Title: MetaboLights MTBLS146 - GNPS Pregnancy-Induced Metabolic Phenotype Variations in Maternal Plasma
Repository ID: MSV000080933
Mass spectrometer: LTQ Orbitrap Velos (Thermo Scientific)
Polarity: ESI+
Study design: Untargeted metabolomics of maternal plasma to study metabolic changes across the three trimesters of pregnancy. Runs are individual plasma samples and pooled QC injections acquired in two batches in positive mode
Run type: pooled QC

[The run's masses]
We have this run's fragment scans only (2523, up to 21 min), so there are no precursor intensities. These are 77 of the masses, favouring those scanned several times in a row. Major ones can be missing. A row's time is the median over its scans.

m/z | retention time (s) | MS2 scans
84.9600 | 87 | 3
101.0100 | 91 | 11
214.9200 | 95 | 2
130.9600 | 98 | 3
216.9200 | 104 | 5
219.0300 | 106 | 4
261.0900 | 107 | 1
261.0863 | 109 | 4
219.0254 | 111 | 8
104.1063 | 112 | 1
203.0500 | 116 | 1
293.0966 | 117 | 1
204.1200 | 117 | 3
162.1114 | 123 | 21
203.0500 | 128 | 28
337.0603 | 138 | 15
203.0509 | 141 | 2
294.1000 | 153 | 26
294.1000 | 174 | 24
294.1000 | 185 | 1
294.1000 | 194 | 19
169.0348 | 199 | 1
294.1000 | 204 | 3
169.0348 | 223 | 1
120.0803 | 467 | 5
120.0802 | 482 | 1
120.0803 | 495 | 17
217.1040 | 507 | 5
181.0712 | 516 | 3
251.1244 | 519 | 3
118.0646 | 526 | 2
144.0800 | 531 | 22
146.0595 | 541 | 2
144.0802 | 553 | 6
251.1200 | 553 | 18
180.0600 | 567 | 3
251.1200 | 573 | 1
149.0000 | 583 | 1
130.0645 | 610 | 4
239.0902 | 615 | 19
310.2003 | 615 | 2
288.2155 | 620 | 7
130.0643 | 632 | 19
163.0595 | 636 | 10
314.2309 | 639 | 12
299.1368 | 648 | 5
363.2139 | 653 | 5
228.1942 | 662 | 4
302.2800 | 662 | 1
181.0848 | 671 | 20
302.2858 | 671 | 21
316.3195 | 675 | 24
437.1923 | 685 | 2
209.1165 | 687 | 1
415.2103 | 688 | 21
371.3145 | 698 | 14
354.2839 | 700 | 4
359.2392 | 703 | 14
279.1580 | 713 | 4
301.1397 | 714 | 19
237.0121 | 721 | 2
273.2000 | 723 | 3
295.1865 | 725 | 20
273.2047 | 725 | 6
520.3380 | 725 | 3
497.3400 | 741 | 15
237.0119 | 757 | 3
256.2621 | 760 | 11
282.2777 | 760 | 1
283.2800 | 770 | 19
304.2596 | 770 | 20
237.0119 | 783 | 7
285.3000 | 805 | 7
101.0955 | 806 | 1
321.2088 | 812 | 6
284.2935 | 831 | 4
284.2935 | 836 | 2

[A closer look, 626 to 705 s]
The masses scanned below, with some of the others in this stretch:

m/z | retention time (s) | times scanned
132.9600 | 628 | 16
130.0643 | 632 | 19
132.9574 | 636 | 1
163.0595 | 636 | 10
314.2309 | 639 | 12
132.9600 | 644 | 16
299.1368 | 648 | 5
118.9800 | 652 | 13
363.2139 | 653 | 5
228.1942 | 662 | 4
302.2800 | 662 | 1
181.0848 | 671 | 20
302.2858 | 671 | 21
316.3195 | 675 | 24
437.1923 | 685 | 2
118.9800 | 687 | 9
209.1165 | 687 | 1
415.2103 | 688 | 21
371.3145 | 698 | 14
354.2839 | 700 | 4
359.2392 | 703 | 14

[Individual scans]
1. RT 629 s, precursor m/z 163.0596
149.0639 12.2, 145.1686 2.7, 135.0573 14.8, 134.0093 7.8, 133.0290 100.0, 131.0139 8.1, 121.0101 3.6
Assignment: Best ion formula, uncertain: C6H11O5+. This scan alone may not settle the call. Some main peaks are unassigned, so the spectrum may be mixed.

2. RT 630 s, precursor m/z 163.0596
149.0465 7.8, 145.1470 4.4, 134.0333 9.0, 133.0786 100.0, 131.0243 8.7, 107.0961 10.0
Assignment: Best ion formula, uncertain: C6H11O5+. This scan alone may not settle the call. Some main peaks are unassigned, so the spectrum may be mixed.

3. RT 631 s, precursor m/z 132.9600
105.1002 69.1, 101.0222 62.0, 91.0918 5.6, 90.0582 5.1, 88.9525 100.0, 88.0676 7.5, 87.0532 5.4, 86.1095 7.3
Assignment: Reads as inorganic or metal-containing ion. This scan alone may not settle the call. Estimated probability 0.78.

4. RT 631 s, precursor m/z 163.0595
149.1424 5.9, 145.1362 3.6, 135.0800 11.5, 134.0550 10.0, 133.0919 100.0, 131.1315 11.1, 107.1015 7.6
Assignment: Best ion formula, uncertain: C6H11O5+. This scan alone may not settle the call. Some main peaks are unassigned, so the spectrum may be mixed.

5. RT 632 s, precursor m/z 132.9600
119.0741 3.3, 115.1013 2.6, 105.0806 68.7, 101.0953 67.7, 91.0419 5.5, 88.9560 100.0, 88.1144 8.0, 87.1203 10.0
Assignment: Reads as inorganic or metal-containing ion. This scan alone may not settle the call. Estimated probability 0.78.

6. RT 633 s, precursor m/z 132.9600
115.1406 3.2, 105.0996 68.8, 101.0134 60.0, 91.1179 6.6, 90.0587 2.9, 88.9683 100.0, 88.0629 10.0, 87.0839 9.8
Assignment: Reads as inorganic or metal-containing ion. This scan alone may not settle the call. Estimated probability 0.78.

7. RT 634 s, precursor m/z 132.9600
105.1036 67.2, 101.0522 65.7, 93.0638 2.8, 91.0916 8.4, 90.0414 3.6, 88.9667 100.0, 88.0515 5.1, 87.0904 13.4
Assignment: Reads as inorganic or metal-containing ion. This scan alone may not settle the call. Estimated probability 0.78.

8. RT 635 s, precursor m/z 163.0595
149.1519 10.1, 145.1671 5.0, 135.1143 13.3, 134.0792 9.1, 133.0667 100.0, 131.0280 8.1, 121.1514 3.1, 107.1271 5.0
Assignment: Best ion formula, uncertain: C6H11O5+. This scan alone may not settle the call. Some main peaks are unassigned, so the spectrum may be mixed.

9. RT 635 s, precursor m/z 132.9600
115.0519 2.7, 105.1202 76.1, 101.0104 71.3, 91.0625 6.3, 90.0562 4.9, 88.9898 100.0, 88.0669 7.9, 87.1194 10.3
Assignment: Reads as inorganic or metal-containing ion. This scan alone may not settle the call. Estimated probability 0.78.

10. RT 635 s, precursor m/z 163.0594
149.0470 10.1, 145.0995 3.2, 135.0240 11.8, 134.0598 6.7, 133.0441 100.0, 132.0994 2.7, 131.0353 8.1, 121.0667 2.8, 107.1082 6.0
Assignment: Best ion formula, uncertain: C6H11O5+. This scan alone may not settle the call. Some main peaks are unassigned, so the spectrum may be mixed.

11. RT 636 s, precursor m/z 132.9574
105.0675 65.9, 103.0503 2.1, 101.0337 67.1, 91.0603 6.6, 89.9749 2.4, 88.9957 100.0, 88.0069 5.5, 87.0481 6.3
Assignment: Reads as inorganic or metal-containing ion. This scan alone may not settle the call. Estimated probability 0.68.

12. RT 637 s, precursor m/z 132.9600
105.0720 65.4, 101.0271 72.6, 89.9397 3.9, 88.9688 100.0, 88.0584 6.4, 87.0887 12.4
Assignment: Reads as inorganic or metal-containing ion. This scan alone may not settle the call. Estimated probability 0.78.

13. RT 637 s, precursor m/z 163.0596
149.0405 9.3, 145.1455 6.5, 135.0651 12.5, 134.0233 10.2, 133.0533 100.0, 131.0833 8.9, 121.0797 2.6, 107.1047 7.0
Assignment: Best ion formula, uncertain: C6H11O5+. Some main peaks are unassigned, so the spectrum may be mixed.

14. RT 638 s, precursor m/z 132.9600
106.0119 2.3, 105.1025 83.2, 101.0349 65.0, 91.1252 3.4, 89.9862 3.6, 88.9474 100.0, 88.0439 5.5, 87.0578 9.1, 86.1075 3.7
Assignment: Reads as inorganic or metal-containing ion. This scan alone may not settle the call. Estimated probability 0.78.

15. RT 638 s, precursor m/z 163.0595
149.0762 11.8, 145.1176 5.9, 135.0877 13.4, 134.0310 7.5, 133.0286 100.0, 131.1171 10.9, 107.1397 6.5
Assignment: Best ion formula, uncertain: C6H11O5+. This scan alone may not settle the call. Some main peaks are unassigned, so the spectrum may be mixed.

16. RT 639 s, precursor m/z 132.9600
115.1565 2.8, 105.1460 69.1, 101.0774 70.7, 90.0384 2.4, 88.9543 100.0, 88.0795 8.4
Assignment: Reads as inorganic or metal-containing ion. This scan alone may not settle the call. Estimated probability 0.78.

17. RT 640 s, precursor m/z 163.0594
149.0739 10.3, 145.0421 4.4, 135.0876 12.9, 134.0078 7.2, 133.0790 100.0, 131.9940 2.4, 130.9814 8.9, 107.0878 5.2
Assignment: Best ion formula, uncertain: C6H11O5+. This scan alone may not settle the call. Some main peaks are unassigned, so the spectrum may be mixed.

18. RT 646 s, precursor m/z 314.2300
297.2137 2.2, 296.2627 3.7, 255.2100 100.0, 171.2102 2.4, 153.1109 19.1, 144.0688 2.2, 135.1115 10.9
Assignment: Best ion formula, uncertain: C17H32NO4+. This scan alone may not settle the call. Some main peaks are unassigned, so the spectrum may be mixed.

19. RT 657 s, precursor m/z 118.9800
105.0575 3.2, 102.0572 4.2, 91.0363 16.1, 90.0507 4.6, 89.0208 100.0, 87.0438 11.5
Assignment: Reads as inorganic or metal-containing ion. This scan alone may not settle the call. Estimated probability 0.78.

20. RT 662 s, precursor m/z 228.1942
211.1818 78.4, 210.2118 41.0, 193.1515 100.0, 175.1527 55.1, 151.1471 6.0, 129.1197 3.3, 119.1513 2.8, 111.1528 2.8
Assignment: Best ion formula, uncertain: C13H26NO2+. This scan alone may not settle the call. Some main peaks are unassigned, so the spectrum may be mixed.

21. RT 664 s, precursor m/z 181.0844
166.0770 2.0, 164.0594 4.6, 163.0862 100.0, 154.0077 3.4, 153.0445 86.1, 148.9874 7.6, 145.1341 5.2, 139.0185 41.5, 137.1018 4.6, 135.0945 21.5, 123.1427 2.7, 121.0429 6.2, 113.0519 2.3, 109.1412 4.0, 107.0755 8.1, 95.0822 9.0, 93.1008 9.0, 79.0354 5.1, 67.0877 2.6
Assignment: Best ion formula, uncertain: C10H13O3+. This scan alone may not settle the call. Some main peaks are unassigned, so the spectrum may be mixed.

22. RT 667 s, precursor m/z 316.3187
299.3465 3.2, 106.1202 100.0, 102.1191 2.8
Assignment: Best ion formula, uncertain: C19H42NO2+. This scan alone may not settle the call. Some main peaks are unassigned, so the spectrum may be mixed.

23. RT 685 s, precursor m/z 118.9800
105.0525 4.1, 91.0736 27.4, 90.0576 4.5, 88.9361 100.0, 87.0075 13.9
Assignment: Reads as inorganic or metal-containing ion. This scan alone may not settle the call. Estimated probability 0.78.

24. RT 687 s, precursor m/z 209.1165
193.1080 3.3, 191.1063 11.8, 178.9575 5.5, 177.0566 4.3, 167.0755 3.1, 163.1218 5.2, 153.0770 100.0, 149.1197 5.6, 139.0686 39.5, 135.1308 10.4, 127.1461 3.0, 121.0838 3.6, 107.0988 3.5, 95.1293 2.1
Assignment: Ion formula C12H17O3+; adduct and structure open. This scan alone may not settle the call. Some main peaks are unassigned, so the spectrum may be mixed.

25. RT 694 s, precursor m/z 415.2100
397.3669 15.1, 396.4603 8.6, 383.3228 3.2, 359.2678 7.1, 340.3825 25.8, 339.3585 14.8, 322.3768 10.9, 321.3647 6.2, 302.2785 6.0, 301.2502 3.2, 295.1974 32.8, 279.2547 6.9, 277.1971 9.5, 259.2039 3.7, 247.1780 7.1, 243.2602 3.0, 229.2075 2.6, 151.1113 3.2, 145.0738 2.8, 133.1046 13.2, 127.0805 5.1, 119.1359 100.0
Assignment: Best ion formula, uncertain: C24H31O6+. This scan alone may not settle the call. Some main peaks are unassigned, so the spectrum may be mixed.

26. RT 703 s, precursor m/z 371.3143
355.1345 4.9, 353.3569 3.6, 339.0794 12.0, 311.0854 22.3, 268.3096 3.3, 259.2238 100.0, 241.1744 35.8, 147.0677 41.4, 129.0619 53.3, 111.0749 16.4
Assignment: Best ion formula, uncertain: C22H43O4+. This scan alone may not settle the call. Some main peaks are unassigned, so the spectrum may be mixed.

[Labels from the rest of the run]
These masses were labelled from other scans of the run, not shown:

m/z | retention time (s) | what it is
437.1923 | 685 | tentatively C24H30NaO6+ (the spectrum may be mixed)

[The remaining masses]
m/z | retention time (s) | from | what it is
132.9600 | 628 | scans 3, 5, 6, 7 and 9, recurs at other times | probably an inorganic or metal-containing ion (perhaps background, or a peak's tail)
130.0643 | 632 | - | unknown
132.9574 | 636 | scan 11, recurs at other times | probably an inorganic or metal-containing ion (perhaps background, or a peak's tail)
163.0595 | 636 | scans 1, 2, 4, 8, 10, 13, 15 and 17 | tentatively C6H11O5+ (the spectrum may be mixed)
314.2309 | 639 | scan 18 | tentatively C17H32NO4+ (the spectrum may be mixed)
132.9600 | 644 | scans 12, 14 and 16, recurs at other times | probably an inorganic or metal-containing ion (perhaps background, or a peak's tail)
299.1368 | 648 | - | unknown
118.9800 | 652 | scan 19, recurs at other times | probably an inorganic or metal-containing ion (perhaps background, or a peak's tail)
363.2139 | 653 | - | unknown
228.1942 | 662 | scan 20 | tentatively C13H26NO2+ (the spectrum may be mixed)
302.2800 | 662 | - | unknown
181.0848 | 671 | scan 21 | tentatively C10H13O3+ (the spectrum may be mixed)
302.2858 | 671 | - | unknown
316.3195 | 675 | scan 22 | tentatively C19H42NO2+ (the spectrum may be mixed)
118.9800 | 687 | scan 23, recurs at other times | probably an inorganic or metal-containing ion (perhaps background, or a peak's tail)
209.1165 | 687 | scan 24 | probably C12H17O3+ (the spectrum may be mixed)
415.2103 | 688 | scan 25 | tentatively C24H31O6+ (the spectrum may be mixed)
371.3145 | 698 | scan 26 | tentatively C22H43O4+ (the spectrum may be mixed)
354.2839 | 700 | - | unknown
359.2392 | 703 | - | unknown